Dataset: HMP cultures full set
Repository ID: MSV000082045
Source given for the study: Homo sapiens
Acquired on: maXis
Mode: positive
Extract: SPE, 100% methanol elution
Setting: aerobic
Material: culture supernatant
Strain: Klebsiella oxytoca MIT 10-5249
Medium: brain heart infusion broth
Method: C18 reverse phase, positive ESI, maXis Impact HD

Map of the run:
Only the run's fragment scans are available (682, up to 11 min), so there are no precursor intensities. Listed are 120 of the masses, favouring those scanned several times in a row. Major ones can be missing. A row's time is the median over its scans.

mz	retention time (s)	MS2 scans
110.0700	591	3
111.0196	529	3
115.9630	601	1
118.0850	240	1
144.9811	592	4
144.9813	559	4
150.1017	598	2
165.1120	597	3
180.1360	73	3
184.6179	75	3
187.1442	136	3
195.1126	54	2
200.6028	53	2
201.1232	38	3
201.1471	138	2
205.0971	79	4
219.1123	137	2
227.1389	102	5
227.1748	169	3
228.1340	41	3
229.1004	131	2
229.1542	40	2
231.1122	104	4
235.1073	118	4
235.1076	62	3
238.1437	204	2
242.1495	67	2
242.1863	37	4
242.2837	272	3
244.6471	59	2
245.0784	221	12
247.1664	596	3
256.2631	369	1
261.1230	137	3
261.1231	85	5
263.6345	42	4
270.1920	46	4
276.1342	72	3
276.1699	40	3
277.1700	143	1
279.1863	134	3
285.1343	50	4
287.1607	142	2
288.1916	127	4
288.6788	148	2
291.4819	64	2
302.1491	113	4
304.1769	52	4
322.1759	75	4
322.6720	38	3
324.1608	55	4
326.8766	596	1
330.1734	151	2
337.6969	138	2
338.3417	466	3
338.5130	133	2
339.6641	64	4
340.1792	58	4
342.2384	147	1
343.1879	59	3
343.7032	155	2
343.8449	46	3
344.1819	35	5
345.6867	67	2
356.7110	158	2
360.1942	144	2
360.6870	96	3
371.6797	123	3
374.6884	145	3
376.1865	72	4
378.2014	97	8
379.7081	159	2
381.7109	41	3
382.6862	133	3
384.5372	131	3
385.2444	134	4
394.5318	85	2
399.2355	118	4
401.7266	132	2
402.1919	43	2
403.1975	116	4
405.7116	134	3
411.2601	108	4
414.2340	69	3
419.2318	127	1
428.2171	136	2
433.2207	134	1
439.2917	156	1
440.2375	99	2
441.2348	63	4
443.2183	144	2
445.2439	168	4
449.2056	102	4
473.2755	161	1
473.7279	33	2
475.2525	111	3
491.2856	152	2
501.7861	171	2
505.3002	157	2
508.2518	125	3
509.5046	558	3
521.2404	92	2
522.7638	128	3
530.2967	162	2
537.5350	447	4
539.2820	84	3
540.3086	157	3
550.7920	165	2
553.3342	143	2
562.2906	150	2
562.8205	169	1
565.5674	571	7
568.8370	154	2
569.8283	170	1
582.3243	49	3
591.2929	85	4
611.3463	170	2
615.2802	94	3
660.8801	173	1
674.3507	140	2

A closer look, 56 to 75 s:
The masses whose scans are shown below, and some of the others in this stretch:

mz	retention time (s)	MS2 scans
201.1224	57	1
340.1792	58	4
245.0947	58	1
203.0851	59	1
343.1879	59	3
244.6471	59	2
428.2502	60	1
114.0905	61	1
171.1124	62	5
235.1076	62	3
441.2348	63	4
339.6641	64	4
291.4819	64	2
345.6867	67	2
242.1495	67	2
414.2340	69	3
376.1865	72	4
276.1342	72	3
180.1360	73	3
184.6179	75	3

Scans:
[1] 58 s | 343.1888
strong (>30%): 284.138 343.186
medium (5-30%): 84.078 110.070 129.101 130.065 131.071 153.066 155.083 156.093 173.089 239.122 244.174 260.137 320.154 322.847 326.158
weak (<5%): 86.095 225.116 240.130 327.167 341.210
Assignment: [M+H]+ of C17H22N6O2; a weak lead is NC(N)=NCCCC1NC(=O)C(Cc2c[nH]c3ccccc23)NC1=O or something close to it. Likely class: Indoles and derivatives. A better scan would help confirm this.
Peak assignments:
  343.186 precursor
  327.167 C17H21N5O2+•
  284.138 C16H18N3O2+ (CH5N3 lost)
  156.093 C12H12+•
  153.066 C7H9N2O2+
  130.065 C9H8N+
  129.101 C6H13N2O+
  110.070 C5H8N3+

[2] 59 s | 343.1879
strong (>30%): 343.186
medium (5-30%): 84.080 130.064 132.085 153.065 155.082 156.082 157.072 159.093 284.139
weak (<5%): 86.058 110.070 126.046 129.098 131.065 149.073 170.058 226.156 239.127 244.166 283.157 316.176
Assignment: [M+H]+ of C17H22N6O2; a weak lead is NC(N)=NCCCC1NC(=O)C(Cc2c[nH]c3ccccc23)NC1=O or something close to it. Likely class: Indoles and derivatives. A better scan would help confirm this.
Peak assignments:
  343.186 precursor
  316.176 C16H22N5O2+ (HCN lost)
  284.139 C16H18N3O2+ (CH5N3 lost)
  283.157 C16H19N4O+ (CH4N2O lost)
  239.127 C14H15N4+
  157.072 C5H9N4O2+
  155.082 C7H11N2O2+
  153.065 C7H9N2O2+
  130.064 C9H8N+
  126.046 C10H6+•
  84.080 C5H10N+

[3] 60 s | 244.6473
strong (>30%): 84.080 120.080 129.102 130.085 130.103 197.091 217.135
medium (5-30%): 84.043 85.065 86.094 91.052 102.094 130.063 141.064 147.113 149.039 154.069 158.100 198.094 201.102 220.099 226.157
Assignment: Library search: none. Formula: undetermined.

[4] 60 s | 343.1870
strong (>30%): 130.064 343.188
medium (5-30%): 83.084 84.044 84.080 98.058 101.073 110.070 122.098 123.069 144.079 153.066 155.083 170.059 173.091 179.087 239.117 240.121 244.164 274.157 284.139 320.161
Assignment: [M+H]+ of C17H22N6O2; a weak lead is NC(N)=NCCCC1NC(=O)C(Cc2c[nH]c3ccccc23)NC1=O or something close to it. Likely class: Indoles and derivatives. A better scan would help confirm this.
Peak assignments:
  343.188 precursor
  284.139 C16H18N3O2+ (CH5N3 lost)
  239.117 C15H15N2O+
  170.059 C11H8NO+
  153.066 C7H9N2O2+
  130.064 C9H8N+
  110.070 C5H8N3+
  84.080 C5H10N+
  84.044 C4H6NO+

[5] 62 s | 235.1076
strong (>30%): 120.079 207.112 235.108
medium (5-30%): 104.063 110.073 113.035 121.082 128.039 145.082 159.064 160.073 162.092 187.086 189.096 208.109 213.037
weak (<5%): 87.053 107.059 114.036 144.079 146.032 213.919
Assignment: [M+H]+ of C12H14N2O3; a weak lead is CYCLO(-PHE-SER), O=C1NC(Cc2ccccc2)C(=O)NC1CO or something close to it. Likely class: Carboxylic acids and derivatives.
Peak assignments:
  235.108 precursor
  207.112 C11H15N2O2+ (CO lost)
  187.086 C11H11N2O+ (CH4O2 lost)
  162.092 C10H12NO+ (C2H3NO2 lost)
  120.079 C8H10N+
  113.035 C4H5N2O2+

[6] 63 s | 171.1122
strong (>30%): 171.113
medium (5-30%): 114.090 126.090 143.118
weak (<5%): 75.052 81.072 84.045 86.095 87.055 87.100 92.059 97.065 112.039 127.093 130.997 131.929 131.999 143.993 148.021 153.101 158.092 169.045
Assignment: Ion C8H15N2O2+, likely [M+H]+ of C8H14N2O2; structure open. Likely class: Carboxylic acids and derivatives.
Peak assignments:
  171.113 precursor
  153.101 C8H13N2O+ (H2O lost)
  143.118 C7H15N2O+ (CO lost)
  114.090 C6H12NO+ (C2H3NO lost)
  112.039 C5H6NO2+ (C3H9N lost)
  97.065 C6H9O+ (C2H6N2O lost)
  87.055 C3H7N2O+ (C5H8O lost)
  86.095 C5H12N+ (C3H3NO2 lost)
  84.045 C4H6NO+ (C4H9NO lost)

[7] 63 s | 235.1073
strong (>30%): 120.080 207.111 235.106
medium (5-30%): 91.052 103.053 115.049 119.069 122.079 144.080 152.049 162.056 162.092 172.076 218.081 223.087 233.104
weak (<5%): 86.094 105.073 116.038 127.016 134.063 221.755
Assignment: [M+H]+ of C12H14N2O3; a weak lead is CYCLO(-PHE-SER), O=C1NC(Cc2ccccc2)C(=O)NC1CO or something close to it. Likely class: Carboxylic acids and derivatives.
Peak assignments:
  235.106 precursor
  218.081 C12H12NO3+ (NH3 lost)
  207.111 C11H15N2O2+ (CO lost)
  172.076 C11H10NO+ (CH5NO2 lost)
  152.049 C11H6N+
  144.080 C10H10N+ (C2H5NO3 lost)
  120.080 C8H10N+
  119.069 C5H11O3+
  115.049 C4H7N2O2+
  103.053 C8H7+

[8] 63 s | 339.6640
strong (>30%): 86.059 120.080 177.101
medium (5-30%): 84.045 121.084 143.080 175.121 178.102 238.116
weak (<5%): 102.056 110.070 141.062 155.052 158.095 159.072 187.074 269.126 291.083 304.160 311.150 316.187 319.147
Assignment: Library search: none. Formula: undetermined. Small ions: 86.059 C4H8NO+, 84.045 C4H6NO+.

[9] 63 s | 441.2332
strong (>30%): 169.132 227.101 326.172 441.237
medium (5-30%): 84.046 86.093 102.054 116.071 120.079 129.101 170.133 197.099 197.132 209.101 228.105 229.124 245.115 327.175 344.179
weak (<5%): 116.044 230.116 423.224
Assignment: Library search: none. Formula: undetermined. Small ions: 116.071 C5H10NO2+, 102.054 C4H8NO2+.

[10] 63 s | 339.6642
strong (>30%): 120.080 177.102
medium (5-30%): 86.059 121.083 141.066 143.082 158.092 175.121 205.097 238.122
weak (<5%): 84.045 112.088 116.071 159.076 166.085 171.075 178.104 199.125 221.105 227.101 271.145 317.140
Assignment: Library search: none. Formula: undetermined. Small ions: 120.080 C8H10N+, 86.059 C4H8NO+. Often a marker: 120.080 (phenylalanine immonium); isomers are possible.

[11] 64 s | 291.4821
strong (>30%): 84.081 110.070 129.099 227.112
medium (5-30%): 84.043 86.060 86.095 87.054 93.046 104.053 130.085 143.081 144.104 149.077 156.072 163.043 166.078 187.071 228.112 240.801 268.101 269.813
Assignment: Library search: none. Formula: undetermined. Small ions: 87.054 C3H7N2O+, 86.060 C4H8NO+, 84.081 C5H10N+. Often a marker: 84.081 (lysine or pipecolate immonium); isomers are possible.

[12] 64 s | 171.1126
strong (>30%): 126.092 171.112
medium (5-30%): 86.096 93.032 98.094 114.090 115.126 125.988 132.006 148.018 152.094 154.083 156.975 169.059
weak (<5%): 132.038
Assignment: Ion formula C8H15N2O2+; adduct and structure open.

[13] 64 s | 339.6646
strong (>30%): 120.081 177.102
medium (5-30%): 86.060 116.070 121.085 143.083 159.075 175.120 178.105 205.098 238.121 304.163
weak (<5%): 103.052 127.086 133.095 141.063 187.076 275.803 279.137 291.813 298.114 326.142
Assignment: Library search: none. Formula: undetermined. Small ions: 120.081 C8H10N+, 116.070 C5H10NO2+, 86.060 C4H8NO+. Often a marker: 120.081 (phenylalanine immonium); isomers are possible.

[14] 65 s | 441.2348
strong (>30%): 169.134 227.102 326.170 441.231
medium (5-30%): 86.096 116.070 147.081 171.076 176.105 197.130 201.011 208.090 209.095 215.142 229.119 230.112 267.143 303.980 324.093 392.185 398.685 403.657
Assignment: Ion C20H33N4O7+, likely [M+H]+ of C20H32N4O7; structure open. A better scan would help confirm this.
Peak assignments:
  441.231 precursor
  326.170 C15H24N3O5+
  324.093 C14H16N2O7+•
  230.112 C9H16N3O4+
  229.119 C10H17N2O4+
  227.102 C10H15N2O4+
  215.142 C15H19O+
  209.095 C15H13O+
  197.130 C15H17+
  171.076 C7H11N2O3+
  147.081 C10H11O+
  116.070 C5H10NO2+
  86.096 C5H12N+

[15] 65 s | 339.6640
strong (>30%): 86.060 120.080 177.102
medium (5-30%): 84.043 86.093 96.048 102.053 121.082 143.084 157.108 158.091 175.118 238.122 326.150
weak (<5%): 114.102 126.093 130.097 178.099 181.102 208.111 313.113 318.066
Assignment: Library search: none. Formula: undetermined. Small ions: 120.080 C8H10N+, 86.060 C4H8NO+. Often a marker: 120.080 (phenylalanine immonium); isomers are possible.

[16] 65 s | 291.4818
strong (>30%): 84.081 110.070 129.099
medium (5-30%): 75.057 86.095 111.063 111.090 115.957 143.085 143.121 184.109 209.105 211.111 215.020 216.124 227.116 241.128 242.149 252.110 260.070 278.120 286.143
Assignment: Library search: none. Formula: undetermined. Small ions: 86.095 C5H12N+, 84.081 C5H10N+. Often a marker: 84.081 (lysine or pipecolate immonium); isomers are possible.

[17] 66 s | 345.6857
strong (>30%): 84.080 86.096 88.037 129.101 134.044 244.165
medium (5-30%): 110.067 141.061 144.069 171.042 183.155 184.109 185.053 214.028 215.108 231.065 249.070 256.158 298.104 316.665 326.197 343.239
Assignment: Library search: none. Formula: undetermined. Small ions: 86.096 C5H12N+, 84.080 C5H10N+. Often a marker: 86.096 (leucine or isoleucine immonium), 84.080 (lysine or pipecolate immonium); isomers are possible.

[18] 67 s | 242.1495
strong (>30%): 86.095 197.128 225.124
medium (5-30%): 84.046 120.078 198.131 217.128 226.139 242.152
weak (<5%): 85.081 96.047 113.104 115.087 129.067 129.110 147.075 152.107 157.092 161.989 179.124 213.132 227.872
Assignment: [M+H]+ of C11H19N3O3; a weak lead is CC(C)CC1NC(=O)C(CCC(N)=O)NC1=O or something close to it. Likely class: Carboxylic acids and derivatives.
Peak assignments:
  225.124 C11H17N2O3+ (NH3 lost)
  197.128 C10H17N2O2+ (CH3NO lost)
  129.067 C5H9N2O2+
  86.095 C5H12N+

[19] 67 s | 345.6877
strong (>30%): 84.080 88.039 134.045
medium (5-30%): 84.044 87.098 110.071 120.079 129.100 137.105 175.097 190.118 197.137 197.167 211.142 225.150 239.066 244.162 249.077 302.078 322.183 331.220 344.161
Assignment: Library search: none. Formula: undetermined. Small ions: 88.039 C3H6NO2+, 84.080 C5H10N+, 84.044 C4H6NO+. Often a marker: 84.080 (lysine or pipecolate immonium); isomers are possible.

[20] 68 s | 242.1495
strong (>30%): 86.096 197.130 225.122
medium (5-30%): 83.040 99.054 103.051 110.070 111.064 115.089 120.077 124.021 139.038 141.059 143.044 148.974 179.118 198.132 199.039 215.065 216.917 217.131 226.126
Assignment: Ion C11H20N3O3+, likely [M+H]+ of C11H19N3O3; structure open. Likely class: Carboxylic acids and derivatives.
Ranked candidates for C11H19N3O3 [M+H]+:
  CCC(N)(CC)C(=O)NC1CC(=O)N(C)C1=O, p=0.13
  none of these, p=0.87
Peak assignments:
  225.122 C11H17N2O3+ (NH3 lost)
  179.118 C10H15N2O+ (CH5NO2 lost)
  143.044 C5H7N2O3+ (C6H13N lost)
  139.038 C7H7O3+
  110.070 C5H8N3+
  103.051 C3H7N2O2+
  99.054 C4H7N2O+
  86.096 C5H12N+

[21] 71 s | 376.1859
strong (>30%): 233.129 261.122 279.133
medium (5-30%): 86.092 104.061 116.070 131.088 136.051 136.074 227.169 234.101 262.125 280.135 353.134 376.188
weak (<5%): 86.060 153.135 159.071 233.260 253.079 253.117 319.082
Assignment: [M+H]+ of C19H25N3O5; probably Pro-Tyr-Pro, O=C(NC(Cc1ccc(O)cc1)C(=O)N1CCCC1C(=O)O)C1CCCN1 or a near isomer.
Peak assignments:
  376.188 precursor
  279.133 C14H19N2O4+ (C5H7NO lost)
  261.122 C14H17N2O3+
  253.117 C12H17N2O4+
  253.079 C11H13N2O5+
  233.129 C13H17N2O2+
  136.051 C6H6N3O+
  116.070 C5H10NO2+
  86.060 C4H8NO+

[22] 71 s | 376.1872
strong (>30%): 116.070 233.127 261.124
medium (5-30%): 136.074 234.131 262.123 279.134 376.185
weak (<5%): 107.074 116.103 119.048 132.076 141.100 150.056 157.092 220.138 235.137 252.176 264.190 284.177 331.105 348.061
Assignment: [M+H]+ of C19H25N3O5; probably Pro-Tyr-Pro, O=C(NC(Cc1ccc(O)cc1)C(=O)N1CCCC1C(=O)O)C1CCCN1 or a near isomer.
Peak assignments:
  376.185 precursor
  279.134 C14H19N2O4+ (C5H7NO lost)
  262.123 C18H16NO+
  261.124 C14H17N2O3+
  233.127 C13H17N2O2+
  136.074 C8H10NO+
  119.048 C8H7O+
  116.070 C5H10NO2+

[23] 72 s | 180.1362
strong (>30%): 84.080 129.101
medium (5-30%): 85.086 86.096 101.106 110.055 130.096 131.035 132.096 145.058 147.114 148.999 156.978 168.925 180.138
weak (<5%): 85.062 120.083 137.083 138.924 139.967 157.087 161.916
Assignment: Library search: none. Formula: undetermined. Small ions: 86.096 C5H12N+, 84.080 C5H10N+. Often a marker: 86.096 (leucine or isoleucine immonium), 84.080 (lysine or pipecolate immonium); isomers are possible.

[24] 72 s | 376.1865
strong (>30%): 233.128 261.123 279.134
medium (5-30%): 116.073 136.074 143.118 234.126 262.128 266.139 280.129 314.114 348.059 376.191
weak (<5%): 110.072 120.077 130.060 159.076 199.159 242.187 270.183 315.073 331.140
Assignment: [M+H]+ of C19H25N3O5; probably Pro-Tyr-Pro, O=C(NC(Cc1ccc(O)cc1)C(=O)N1CCCC1C(=O)O)C1CCCN1 or a near isomer.
Peak assignments:
  280.129 C13H18N3O4+ (C6H8O lost)
  279.134 C14H19N2O4+ (C5H7NO lost)
  270.183 C18H24NO+
  266.139 C14H20NO4+
  261.123 C14H17N2O3+
  234.126 C17H16N+
  233.128 C13H17N2O2+
  159.076 C6H11N2O3+
  143.118 C7H15N2O+
  130.060 C4H8N3O2+
  120.077 C3H10N3O2+

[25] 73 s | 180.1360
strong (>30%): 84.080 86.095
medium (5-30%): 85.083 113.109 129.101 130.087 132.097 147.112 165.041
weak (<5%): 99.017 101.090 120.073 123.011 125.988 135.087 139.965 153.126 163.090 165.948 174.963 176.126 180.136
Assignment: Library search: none. Formula: undetermined. Small ions: 86.095 C5H12N+, 84.080 C5H10N+. Often a marker: 86.095 (leucine or isoleucine immonium), 84.080 (lysine or pipecolate immonium); isomers are possible.

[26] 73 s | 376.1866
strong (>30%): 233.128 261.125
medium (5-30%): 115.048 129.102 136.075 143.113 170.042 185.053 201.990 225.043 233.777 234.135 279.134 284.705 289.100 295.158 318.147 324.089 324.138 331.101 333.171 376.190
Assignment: Ion formula probably C19H26N3O5+.
Ranked candidates for C19H25N3O5 [M+H]+:
  Pro-Tyr-Pro, O=C(NC(Cc1ccc(O)cc1)C(=O)N1CCCC1C(=O)O)C1CCCN1, p=0.20
  O=C(NC(Cc1cccc(O)c1)C(=O)N1CCCC1C(=O)O)C1CCCN1 (in silico), p=0.05
  O=C(NC(Cc1ccccc1O)C(=O)N1CCCC1C(=O)O)C1CCCN1 (in silico), p=0.04
  none of these, p=0.71
Peak assignments:
  376.190 precursor
  279.134 C14H19N2O4+ (C5H7NO lost)
  234.135 C13H18N2O2+•
  233.128 C13H17N2O2+
  136.075 C8H10NO+
  129.102 C6H13N2O+

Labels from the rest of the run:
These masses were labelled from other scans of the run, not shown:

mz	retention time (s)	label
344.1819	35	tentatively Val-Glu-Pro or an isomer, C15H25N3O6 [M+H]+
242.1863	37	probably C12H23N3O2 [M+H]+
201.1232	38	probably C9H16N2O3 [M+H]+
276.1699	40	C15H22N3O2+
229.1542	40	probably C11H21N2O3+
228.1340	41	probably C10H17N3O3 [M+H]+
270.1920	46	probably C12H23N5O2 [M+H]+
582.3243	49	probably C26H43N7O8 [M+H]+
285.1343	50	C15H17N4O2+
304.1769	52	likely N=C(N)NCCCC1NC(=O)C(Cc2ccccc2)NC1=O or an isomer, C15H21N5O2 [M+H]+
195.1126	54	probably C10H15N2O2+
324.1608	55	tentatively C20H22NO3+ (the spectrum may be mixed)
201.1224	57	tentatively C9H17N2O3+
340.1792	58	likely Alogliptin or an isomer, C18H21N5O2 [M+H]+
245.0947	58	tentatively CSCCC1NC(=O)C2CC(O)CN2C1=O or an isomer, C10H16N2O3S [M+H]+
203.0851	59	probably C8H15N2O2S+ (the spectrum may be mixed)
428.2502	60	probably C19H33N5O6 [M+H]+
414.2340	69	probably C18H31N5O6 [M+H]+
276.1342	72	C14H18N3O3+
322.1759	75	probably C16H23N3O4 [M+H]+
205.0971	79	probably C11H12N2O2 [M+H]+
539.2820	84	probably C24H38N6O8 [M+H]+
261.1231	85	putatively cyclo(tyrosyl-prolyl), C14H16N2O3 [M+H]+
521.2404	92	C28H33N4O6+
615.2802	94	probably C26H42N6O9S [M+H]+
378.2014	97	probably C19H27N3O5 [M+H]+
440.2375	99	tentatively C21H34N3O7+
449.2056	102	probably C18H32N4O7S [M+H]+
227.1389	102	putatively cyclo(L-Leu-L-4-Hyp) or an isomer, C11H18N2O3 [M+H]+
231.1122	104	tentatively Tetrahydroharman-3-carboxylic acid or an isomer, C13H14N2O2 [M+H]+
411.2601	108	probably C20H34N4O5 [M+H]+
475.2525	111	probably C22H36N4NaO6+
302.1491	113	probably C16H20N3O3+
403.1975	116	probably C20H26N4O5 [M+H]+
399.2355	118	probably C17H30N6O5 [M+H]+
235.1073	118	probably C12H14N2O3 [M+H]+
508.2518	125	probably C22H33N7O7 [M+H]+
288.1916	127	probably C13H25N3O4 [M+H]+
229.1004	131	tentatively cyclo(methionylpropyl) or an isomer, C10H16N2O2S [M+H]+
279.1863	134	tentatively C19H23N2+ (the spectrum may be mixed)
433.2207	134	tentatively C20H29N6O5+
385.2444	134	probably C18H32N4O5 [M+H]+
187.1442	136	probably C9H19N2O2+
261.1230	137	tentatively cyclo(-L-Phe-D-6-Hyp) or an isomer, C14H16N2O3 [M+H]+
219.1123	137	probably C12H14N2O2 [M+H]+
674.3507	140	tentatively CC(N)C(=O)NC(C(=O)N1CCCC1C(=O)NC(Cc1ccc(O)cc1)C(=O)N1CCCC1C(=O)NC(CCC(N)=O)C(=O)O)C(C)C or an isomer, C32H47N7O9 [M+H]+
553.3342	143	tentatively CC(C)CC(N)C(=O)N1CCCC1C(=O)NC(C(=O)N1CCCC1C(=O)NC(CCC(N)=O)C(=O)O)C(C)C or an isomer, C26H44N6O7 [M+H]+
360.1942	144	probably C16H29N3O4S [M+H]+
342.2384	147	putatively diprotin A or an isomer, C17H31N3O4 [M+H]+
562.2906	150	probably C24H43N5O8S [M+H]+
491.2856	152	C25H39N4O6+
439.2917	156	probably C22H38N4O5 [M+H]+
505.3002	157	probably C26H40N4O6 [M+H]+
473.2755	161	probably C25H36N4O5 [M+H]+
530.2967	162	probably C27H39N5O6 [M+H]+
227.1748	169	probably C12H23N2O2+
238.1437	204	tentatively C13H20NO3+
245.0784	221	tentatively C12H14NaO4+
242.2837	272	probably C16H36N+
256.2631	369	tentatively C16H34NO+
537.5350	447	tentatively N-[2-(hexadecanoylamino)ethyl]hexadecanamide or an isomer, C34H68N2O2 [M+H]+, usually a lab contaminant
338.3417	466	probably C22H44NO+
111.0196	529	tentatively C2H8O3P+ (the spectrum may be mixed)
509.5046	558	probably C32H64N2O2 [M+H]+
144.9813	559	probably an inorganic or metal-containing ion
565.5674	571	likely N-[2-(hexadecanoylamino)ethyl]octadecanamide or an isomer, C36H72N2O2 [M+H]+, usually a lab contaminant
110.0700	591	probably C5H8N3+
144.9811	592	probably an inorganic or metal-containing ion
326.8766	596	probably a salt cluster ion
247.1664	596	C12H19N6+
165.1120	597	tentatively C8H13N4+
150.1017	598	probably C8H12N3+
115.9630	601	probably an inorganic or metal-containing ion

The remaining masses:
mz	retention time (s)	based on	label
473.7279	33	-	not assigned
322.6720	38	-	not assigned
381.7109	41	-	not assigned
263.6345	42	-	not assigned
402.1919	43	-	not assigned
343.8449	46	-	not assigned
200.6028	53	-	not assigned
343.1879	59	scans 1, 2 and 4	tentatively NC(N)=NCCCC1NC(=O)C(Cc2c[nH]c3ccccc23)NC1=O or an isomer, C17H22N6O2 [M+H]+
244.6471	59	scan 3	not assigned
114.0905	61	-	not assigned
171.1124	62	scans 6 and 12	probably C8H14N2O2 [M+H]+
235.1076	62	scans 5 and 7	tentatively CYCLO(-PHE-SER) or an isomer, C12H14N2O3 [M+H]+
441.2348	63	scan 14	probably C20H32N4O7 [M+H]+
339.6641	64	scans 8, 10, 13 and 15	not assigned
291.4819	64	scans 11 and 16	not assigned
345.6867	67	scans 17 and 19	not assigned
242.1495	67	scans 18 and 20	tentatively CC(C)CC1NC(=O)C(CCC(N)=O)NC1=O or an isomer, C11H19N3O3 [M+H]+
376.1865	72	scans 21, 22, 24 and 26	likely Pro-Tyr-Pro or an isomer, C19H25N3O5 [M+H]+
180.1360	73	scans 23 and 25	not assigned
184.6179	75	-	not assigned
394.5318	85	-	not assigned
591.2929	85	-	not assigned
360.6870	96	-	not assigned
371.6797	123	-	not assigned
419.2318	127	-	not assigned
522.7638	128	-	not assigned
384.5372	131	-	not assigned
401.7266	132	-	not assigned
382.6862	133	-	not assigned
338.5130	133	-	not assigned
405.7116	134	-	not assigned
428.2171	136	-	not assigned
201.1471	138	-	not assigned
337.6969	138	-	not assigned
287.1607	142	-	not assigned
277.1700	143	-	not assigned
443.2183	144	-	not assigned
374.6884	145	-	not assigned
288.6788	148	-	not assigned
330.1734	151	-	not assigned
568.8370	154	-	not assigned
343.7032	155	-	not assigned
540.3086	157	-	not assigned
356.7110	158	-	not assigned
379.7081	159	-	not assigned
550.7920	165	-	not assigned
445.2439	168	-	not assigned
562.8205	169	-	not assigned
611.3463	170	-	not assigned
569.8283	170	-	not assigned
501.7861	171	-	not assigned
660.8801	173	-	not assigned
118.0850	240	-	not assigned